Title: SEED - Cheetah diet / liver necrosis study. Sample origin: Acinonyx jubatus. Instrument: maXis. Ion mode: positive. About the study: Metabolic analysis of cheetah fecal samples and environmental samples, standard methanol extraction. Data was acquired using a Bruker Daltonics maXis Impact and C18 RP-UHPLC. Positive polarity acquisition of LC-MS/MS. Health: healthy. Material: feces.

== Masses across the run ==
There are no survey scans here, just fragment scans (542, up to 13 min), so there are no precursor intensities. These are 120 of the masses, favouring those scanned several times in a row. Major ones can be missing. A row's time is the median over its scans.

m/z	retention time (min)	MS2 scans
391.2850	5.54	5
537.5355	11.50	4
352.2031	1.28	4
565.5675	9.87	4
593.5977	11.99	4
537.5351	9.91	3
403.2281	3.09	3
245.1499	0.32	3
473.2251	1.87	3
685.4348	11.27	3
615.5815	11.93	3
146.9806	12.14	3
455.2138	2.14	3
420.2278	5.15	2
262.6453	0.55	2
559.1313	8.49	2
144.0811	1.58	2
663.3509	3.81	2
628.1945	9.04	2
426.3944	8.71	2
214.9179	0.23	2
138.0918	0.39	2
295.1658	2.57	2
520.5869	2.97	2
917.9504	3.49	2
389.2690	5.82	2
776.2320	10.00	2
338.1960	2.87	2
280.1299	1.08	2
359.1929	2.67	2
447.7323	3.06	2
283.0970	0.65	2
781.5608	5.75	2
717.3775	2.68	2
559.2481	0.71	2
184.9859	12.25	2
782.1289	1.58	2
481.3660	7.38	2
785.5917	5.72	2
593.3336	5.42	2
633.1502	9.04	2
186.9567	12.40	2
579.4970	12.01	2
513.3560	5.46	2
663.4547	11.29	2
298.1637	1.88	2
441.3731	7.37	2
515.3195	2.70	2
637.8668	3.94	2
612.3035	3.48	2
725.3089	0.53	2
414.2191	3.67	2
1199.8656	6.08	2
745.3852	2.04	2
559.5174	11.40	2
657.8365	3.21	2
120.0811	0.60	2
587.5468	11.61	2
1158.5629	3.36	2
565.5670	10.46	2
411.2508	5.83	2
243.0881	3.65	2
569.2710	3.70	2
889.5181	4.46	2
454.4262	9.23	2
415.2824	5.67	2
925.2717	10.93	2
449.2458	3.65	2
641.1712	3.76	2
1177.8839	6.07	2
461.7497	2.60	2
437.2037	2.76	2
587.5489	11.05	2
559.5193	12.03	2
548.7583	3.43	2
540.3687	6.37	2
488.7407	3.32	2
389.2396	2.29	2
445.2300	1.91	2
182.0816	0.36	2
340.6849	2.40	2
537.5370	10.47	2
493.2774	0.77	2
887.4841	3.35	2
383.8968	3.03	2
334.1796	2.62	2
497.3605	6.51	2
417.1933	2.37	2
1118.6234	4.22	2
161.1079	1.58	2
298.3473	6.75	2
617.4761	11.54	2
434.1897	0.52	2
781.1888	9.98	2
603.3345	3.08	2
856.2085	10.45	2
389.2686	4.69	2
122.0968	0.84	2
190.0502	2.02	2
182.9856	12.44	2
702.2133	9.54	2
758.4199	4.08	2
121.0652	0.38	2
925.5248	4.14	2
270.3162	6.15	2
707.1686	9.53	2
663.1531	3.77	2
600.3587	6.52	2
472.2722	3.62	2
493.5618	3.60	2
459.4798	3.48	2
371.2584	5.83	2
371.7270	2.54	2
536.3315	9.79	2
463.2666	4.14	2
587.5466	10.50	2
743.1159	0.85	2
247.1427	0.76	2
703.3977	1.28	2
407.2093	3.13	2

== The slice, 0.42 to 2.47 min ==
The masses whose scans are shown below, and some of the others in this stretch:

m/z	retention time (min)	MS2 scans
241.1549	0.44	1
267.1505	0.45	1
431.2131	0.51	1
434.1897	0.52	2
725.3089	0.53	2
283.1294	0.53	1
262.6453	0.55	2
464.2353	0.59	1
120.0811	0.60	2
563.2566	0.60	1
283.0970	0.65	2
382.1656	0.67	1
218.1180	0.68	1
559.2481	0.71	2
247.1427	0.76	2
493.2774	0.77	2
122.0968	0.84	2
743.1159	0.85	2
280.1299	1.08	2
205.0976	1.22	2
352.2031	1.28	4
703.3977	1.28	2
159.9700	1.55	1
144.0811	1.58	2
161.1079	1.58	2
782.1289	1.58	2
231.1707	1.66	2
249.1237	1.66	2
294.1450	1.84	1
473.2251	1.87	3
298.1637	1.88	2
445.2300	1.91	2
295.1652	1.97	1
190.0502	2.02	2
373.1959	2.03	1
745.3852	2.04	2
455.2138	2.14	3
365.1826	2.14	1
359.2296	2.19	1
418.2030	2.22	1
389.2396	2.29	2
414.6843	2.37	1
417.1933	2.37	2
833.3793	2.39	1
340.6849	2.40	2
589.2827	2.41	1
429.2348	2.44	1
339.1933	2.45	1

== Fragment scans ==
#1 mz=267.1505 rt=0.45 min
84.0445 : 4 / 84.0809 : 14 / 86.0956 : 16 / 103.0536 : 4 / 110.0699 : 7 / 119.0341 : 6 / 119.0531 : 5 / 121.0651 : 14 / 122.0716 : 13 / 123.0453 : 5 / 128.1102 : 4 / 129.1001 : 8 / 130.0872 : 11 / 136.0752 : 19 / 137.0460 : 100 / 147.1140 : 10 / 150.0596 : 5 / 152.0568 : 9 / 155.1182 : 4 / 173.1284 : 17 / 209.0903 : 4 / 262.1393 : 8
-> By mass alone: 130.0872 C6H12NO2+, 121.0651 C8H9O+, 84.0809 C5H10N+.

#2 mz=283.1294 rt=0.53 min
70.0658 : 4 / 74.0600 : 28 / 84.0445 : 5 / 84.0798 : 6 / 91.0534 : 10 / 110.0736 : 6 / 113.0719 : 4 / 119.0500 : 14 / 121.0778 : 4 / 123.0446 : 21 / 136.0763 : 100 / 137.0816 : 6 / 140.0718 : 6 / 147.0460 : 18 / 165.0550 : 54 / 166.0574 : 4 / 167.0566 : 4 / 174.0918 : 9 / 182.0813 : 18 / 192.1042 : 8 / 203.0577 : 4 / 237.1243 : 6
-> Tentatively Thr-Tyr, CC(O)C(N)C(=O)NC(Cc1ccc(O)cc1)C(=O)O or a related isomer (C13H18N2O5, [M+H]+). Likely class: Carboxylic acids and derivatives.
Peak formulas, by exact mass:
  70.0658: C4H8N+
  74.0600: C3H8NO+
  84.0445: C4H6NO+
  113.0719: C5H9N2O+
  119.0500: C8H7O+
  123.0446: C7H7O2+
  136.0763: C8H10NO+
  140.0718: C7H10NO2+
  165.0550: C9H9O3+
  174.0918: C11H12NO+
  182.0813: C9H12NO3+
  237.1243: C12H17N2O3+ (loss of CH2O2)

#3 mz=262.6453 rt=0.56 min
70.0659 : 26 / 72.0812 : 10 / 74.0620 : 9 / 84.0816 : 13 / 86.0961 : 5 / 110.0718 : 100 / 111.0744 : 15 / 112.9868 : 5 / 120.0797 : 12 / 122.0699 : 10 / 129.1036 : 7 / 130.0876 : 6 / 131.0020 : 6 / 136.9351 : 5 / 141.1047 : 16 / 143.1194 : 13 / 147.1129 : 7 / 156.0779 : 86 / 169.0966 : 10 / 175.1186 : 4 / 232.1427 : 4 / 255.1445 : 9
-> No confident match or formula.

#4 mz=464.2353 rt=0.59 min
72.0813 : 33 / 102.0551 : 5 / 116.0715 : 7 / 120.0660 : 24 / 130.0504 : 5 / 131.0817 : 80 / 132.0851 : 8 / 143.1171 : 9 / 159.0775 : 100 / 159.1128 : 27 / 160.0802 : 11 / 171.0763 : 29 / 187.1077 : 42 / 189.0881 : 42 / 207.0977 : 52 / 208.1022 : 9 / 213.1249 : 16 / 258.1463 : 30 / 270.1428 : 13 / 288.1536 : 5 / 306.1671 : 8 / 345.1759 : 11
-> Likely formula C18H33N5O9 ([M+H]+, ion C18H34N5O9+).
Structure candidates for C18H33N5O9 [M+H]+, most likely first:
  CC(NC(=O)C(N)CO)C(=O)NC(C(=O)NC(CO)C(=O)NC(C(=O)O)C(C)O)C(C)C (in silico) (0.21)
  none of these (0.79)
Peak formulas, by exact mass:
  72.0813: C4H10N+
  102.0551: C4H8NO2+
  116.0715: C5H10NO2+
  120.0660: C4H10NO3+
  130.0504: C5H8NO3+
  131.0817: C5H11N2O2+
  159.0775: C6H11N2O3+
  159.1128: C7H15N2O2+
  171.0763: C7H11N2O3+
  187.1077: C8H15N2O3+
  189.0881: C7H13N2O4+
  207.0977: C7H15N2O5+
  213.1249: C10H17N2O3+
  258.1463: C11H20N3O4+
  306.1671: C12H24N3O6+

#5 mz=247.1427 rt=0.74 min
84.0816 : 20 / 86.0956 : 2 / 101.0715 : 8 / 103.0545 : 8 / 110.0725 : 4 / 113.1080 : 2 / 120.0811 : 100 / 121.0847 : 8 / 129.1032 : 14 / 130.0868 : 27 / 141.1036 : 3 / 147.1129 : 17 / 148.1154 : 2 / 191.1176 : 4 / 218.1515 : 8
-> By mass alone: 147.1129 C6H15N2O2+, 130.0868 C6H12NO2+, 129.1032 C6H13N2O+, 120.0811 C8H10N+, 103.0545 C8H7+, 101.0715 C4H9N2O+, 84.0816 C5H10N+. Commonly read as 120.0811 (phenylalanine immonium), 84.0816 (lysine or pipecolate immonium), though other structures fit.

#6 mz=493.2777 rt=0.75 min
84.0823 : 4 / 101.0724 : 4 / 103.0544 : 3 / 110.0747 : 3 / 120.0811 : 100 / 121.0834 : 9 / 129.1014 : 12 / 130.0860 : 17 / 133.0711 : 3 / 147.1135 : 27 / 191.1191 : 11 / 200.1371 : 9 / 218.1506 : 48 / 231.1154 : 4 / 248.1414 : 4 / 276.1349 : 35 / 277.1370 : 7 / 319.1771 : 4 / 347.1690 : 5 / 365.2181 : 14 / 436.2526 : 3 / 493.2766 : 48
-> Likely formula C23H36N6O6 ([M+H]+, ion C23H37N6O6+). Likely class: Polypeptides.
Structure candidates for C23H36N6O6 [M+H]+, most likely first:
  CC(NC(=O)CN)C(=O)NC(Cc1ccccc1)C(=O)NC(C)C(=O)NC(CCCCN)C(=O)O (in silico) (0.15)
  CC(N)C(=O)NCC(=O)NC(Cc1ccccc1)C(=O)NC(C)C(=O)NC(CCCCN)C(=O)O (in silico) (0.03)
  none of these (0.82)
Peak formulas, by exact mass:
  120.0811: C8H10N+
  130.0860: C6H12NO2+
  147.1135: C6H15N2O2+
  191.1191: C11H15N2O+
  218.1506: C9H20N3O3+
  276.1349: C14H18N3O3+
  319.1771: C16H23N4O3+
  347.1690: C12H23N6O6+
  365.2181: C18H29N4O4+
  493.2766: C23H37N6O6+ (precursor)

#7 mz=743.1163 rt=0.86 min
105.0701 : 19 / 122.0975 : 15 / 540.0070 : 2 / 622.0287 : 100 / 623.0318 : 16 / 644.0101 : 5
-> Level 4: C26H21F3N8O15 | [M+H]+.
Peak formulas, by exact mass:
  105.0701: C8H9+
  644.0101: C20H9F3N7O15+ (loss of C6H13N)

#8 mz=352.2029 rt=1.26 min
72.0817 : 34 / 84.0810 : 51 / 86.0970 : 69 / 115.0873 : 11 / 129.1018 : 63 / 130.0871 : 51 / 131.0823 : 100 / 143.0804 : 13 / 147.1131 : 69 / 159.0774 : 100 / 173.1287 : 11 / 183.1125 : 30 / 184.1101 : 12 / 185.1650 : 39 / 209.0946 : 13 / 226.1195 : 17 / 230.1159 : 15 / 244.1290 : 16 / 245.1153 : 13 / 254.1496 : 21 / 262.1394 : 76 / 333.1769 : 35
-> By mass alone: 173.1287 C8H17N2O2+, 159.0774 C6H11N2O3+, 147.1131 C6H15N2O2+, 131.0823 C5H11N2O2+, 130.0871 C6H12NO2+, 115.0873 C5H11N2O+, 86.0970 C5H12N+, 84.0810 C5H10N+. Commonly read as 86.0970 (leucine or isoleucine immonium), 84.0810 (lysine or pipecolate immonium), though other structures fit.

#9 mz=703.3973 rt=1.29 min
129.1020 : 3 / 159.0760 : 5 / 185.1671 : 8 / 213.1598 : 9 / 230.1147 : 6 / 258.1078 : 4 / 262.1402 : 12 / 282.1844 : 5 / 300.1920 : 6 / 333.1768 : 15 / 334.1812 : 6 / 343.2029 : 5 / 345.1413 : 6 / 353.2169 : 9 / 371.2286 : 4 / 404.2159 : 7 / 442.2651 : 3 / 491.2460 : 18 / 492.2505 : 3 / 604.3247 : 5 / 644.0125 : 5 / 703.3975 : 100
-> Likely formula C30H54N8O11 ([M+H]+, ion C30H55N8O11+). Likely class: Carboxylic acids and derivatives.
Structure candidates for C30H54N8O11 [M+H]+, most likely first:
  CC(C)CC(NC(=O)C(N)C(C)C)C(=O)NC(CO)C(=O)NC(C)C(=O)NC(C)C(=O)NC(CC(=O)O)C(=O)NC(CCCCN)C(=O)O (in silico) (0.08)
  CCC(C)C(NC(=O)C(N)C(C)C)C(=O)NC(CO)C(=O)NC(C)C(=O)NC(C)C(=O)NC(CC(=O)O)C(=O)NC(CCCCN)C(=O)O (in silico) (0.06)
  none of these (0.86)
Peak formulas, by exact mass:
  129.1020: C6H13N2O+
  159.0760: C6H11N2O3+
  213.1598: C11H21N2O2+
  258.1078: C8H14N6O4+•
  262.1402: C10H20N3O5+
  300.1920: C14H26N3O4+
  333.1768: C13H25N4O6+
  343.2029: C20H27N2O3+
  404.2159: C16H30N5O7+
  442.2651: C19H40NO10+
  491.2460: C19H35N6O9+
  604.3247: C29H44N6O8+•
  703.3975: C30H55N8O11+ (precursor)

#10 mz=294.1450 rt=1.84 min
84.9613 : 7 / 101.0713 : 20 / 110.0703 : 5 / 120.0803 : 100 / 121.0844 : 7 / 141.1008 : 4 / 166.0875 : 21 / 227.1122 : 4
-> Likely formula C14H19N3O4 ([M+H]+, ion C14H20N3O4+).
Peak formulas, by exact mass:
  101.0713: C4H9N2O+
  120.0803: C8H10N+
  166.0875: C9H12NO2+

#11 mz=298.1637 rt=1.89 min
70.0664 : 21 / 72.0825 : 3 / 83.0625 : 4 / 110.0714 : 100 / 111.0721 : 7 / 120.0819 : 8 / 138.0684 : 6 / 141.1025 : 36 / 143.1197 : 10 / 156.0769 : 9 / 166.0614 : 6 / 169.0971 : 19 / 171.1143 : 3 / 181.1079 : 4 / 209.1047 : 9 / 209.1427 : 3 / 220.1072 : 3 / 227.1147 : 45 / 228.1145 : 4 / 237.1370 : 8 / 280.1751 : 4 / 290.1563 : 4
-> By mass alone: 141.1025 C7H13N2O+, 110.0714 C5H8N3+. Commonly read as 110.0714 (histidine immonium), though other structures fit.

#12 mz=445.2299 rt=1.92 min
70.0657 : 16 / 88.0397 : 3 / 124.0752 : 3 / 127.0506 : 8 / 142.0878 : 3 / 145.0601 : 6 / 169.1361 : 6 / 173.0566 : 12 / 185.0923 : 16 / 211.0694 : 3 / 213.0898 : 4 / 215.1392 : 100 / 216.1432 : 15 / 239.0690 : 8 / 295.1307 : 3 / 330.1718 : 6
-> Likely formula C19H32N4O8 ([M+H]+, ion C19H33N4O8+).
Peak formulas, by exact mass:
  70.0657: C4H8N+
  127.0506: C5H7N2O2+
  173.0566: C6H9N2O4+
  185.0923: C8H13N2O3+
  215.1392: C10H19N2O3+

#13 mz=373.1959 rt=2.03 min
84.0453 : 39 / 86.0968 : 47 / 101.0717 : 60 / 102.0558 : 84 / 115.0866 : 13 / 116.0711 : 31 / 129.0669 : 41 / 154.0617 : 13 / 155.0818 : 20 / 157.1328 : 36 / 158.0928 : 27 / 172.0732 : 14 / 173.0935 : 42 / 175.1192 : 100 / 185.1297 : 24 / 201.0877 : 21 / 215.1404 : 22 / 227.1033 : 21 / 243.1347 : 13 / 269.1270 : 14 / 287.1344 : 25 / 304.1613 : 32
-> By mass alone: 158.0928 C6H12N3O2+, 155.0818 C7H11N2O2+, 154.0617 C6H8N3O2+, 116.0711 C5H10NO2+, 115.0866 C5H11N2O+, 102.0558 C4H8NO2+, 101.0717 C4H9N2O+, 86.0968 C5H12N+. Commonly read as 86.0968 (leucine or isoleucine immonium), though other structures fit.

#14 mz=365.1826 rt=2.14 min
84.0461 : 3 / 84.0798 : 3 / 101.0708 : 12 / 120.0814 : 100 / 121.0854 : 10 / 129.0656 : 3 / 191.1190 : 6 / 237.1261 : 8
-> Likely formula C17H24N4O5 ([M+H]+, ion C17H25N4O5+).
Structure candidates for C17H24N4O5 [M+H]+, most likely first:
  CC(N)C(=O)NCC(=O)NC(Cc1ccccc1)C(=O)NC(C)C(=O)O (in silico) (0.10)
  none of these (0.90)
Peak formulas, by exact mass:
  101.0708: C4H9N2O+
  120.0814: C8H10N+
  191.1190: C11H15N2O+

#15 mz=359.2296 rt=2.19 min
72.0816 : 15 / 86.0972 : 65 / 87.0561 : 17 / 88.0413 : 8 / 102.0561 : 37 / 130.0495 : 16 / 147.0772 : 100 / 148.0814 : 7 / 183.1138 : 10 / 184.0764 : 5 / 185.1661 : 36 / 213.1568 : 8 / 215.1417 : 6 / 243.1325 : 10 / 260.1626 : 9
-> Likely formula C16H30N4O5 ([M+H]+, ion C16H31N4O5+). Likely class: Polypeptides.
Structure candidates for C16H30N4O5 [M+H]+, most likely first:
  Leu-Val-Gln, CC(C)CC(N)C(=O)NC(C(=O)NC(CCC(N)=O)C(=O)O)C(C)C (0.12)
  Ile-Val-Gln, CCC(C)C(N)C(=O)NC(C(=O)NC(CCC(N)=O)C(=O)O)C(C)C (0.06)
  none of these (0.82)
Peak formulas, by exact mass:
  72.0816: C4H10N+
  86.0972: C5H12N+
  87.0561: C3H7N2O+
  102.0561: C4H8NO2+
  130.0495: C5H8NO3+
  147.0772: C5H11N2O3+
  183.1138: C9H15N2O2+
  184.0764: C12H10NO+
  185.1661: C10H21N2O+

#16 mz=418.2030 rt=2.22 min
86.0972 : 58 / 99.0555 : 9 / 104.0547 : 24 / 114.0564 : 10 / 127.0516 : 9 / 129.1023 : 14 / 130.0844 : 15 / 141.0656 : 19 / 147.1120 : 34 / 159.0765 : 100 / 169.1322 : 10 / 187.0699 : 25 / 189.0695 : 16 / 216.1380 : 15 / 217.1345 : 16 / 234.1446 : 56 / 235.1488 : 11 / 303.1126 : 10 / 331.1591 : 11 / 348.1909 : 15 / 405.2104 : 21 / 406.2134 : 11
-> By mass alone: 159.0765 C6H11N2O3+, 141.0656 C6H9N2O2+, 129.1023 C6H13N2O+, 99.0555 C4H7N2O+, 86.0972 C5H12N+. Commonly read as 86.0972 (leucine or isoleucine immonium), though other structures fit.

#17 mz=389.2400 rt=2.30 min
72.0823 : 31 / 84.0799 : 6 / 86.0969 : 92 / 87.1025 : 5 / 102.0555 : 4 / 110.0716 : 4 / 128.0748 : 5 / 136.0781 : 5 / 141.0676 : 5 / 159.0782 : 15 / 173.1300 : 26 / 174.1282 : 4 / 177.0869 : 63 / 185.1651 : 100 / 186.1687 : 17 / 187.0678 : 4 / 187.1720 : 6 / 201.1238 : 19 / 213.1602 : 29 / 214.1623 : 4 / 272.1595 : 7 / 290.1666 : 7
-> Likely formula C17H32N4O6 ([M+H]+, ion C17H33N4O6+). Likely class: Polypeptides.
Peak formulas, by exact mass:
  86.0969: C5H12N+
  102.0555: C4H8NO2+
  110.0716: C5H8N3+
  174.1282: C12H16N+
  177.0869: C6H13N2O4+
  185.1651: C10H21N2O+
  201.1238: C9H17N2O3+
  213.1602: C11H21N2O2+

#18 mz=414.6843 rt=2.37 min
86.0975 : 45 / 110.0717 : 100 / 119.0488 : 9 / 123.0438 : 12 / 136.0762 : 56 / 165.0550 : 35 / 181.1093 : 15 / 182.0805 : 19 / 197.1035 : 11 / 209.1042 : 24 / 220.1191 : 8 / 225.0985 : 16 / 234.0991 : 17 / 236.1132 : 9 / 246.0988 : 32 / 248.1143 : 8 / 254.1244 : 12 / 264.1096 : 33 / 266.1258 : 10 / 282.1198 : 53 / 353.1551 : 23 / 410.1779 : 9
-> By mass alone: 136.0762 C8H10NO+, 110.0717 C5H8N3+. Commonly read as 136.0762 (tyrosine immonium), 110.0717 (histidine immonium), though other structures fit.

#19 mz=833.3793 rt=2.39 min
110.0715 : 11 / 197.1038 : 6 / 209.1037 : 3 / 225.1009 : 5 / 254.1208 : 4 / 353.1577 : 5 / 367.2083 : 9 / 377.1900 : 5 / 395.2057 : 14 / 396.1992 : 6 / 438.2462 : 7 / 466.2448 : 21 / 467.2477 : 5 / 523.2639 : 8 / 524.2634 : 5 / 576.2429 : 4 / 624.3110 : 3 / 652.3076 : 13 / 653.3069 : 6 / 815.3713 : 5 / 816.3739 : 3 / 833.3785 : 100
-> Mass differences fit H2O to 815.3713. By mass alone: 110.0715 C5H8N3+. Commonly read as 110.0715 (histidine immonium), though other structures fit.

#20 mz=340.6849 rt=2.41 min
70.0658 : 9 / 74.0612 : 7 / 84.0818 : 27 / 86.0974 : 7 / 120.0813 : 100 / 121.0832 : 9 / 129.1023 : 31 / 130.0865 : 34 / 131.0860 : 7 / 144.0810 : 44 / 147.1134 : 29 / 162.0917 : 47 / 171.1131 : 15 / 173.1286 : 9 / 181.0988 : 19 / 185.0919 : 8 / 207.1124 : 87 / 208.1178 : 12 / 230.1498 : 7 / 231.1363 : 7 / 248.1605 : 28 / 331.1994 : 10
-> By mass alone: 131.0860 C10H11+, 130.0865 C6H12NO2+, 129.1023 C6H13N2O+, 120.0813 C8H10N+, 70.0658 C4H8N+. Commonly read as 120.0813 (phenylalanine immonium), though other structures fit.

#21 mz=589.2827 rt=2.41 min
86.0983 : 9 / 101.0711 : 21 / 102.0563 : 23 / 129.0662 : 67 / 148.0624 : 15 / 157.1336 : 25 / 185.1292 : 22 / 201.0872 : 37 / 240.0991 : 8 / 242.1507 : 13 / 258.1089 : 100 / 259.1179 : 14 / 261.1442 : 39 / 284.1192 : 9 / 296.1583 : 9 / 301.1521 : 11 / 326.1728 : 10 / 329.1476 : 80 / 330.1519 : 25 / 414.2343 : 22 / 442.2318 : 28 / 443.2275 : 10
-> Likely formula C24H40N6O11 ([M+H]+, ion C24H41N6O11+). Likely class: Carboxylic acids and derivatives.
Peak formulas, by exact mass:
  101.0711: C4H9N2O+
  129.0662: C5H9N2O2+
  148.0624: C6H6N5+
  157.1336: C8H17N2O+
  185.1292: C9H17N2O2+
  201.0872: C8H13N2O4+
  240.0991: C10H14N3O4+
  242.1507: C11H20N3O3+
  258.1089: C10H16N3O5+
  259.1179: C12H19O6+
  284.1192: C19H14N3+
  301.1521: C12H21N4O5+
  326.1728: C15H24N3O5+
  442.2318: C19H32N5O7+

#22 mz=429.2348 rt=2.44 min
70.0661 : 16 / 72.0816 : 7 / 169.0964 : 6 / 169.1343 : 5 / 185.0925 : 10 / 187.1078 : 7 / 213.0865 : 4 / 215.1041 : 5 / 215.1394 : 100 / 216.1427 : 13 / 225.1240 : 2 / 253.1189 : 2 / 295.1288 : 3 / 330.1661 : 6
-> Likely formula C19H32N4O7 ([M+H]+, ion C19H33N4O7+). Likely class: Polypeptides.
Structure candidates for C19H32N4O7 [M+H]+, most likely first:
  CC(C)C(N)C(=O)NC(CC(=O)O)C(=O)N1CCCC1C(=O)NC(C(=O)O)C(C)C (in silico) (0.22)
  none of these (0.78)
Peak formulas, by exact mass:
  70.0661: C4H8N+
  72.0816: C4H10N+
  169.1343: C9H17N2O+
  185.0925: C8H13N2O3+
  187.1078: C8H15N2O3+
  215.1041: C9H15N2O4+
  215.1394: C10H19N2O3+
  330.1661: C14H24N3O6+ (loss of C5H9NO)

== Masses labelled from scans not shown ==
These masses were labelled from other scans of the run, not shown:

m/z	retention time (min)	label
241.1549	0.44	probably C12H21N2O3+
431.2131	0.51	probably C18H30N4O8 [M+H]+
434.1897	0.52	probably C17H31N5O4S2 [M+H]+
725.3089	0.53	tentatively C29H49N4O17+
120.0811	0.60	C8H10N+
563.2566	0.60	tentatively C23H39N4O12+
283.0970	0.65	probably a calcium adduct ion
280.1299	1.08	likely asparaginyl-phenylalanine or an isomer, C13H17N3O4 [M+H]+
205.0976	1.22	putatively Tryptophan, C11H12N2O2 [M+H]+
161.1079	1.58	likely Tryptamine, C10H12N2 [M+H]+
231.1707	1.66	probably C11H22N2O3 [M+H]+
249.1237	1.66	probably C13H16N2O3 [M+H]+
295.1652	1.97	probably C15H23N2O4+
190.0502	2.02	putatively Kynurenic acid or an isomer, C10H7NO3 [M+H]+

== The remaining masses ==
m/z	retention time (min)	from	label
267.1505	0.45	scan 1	unlabelled
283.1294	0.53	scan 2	tentatively Thr-Tyr or an isomer, C13H18N2O5 [M+H]+
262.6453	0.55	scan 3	unlabelled
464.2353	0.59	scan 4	probably C18H33N5O9 [M+H]+
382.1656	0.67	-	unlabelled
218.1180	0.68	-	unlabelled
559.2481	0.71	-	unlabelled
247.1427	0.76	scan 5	unlabelled
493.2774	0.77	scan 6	probably C23H36N6O6 [M+H]+
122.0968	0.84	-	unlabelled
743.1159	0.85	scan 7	probably C26H21F3N8O15 [M+H]+
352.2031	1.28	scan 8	unlabelled
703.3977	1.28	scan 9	probably C30H54N8O11 [M+H]+
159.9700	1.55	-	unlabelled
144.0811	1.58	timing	probably [M+H-NH3]+ of the molecule that gives 161.1079 (likely Tryptamine)
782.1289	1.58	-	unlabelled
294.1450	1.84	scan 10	probably C14H19N3O4 [M+H]+
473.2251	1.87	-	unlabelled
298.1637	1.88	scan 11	unlabelled
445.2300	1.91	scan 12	probably C19H32N4O8 [M+H]+
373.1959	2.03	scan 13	unlabelled
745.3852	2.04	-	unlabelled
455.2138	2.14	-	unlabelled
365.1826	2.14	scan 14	probably C17H24N4O5 [M+H]+
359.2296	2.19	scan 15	probably C16H30N4O5 [M+H]+
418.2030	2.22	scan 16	unlabelled
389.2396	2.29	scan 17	probably C17H32N4O6 [M+H]+
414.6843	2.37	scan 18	unlabelled
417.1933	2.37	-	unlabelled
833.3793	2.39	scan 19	unlabelled
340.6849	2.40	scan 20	unlabelled
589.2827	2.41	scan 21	probably C24H40N6O11 [M+H]+
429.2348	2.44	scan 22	probably C19H32N4O7 [M+H]+
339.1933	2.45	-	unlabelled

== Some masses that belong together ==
- At 1.58 min, 2 masses probably come from one molecule, likely Tryptamine (C10H12N2): 161.1079 [M+H]+ and 144.0811 [M+H-NH3]+.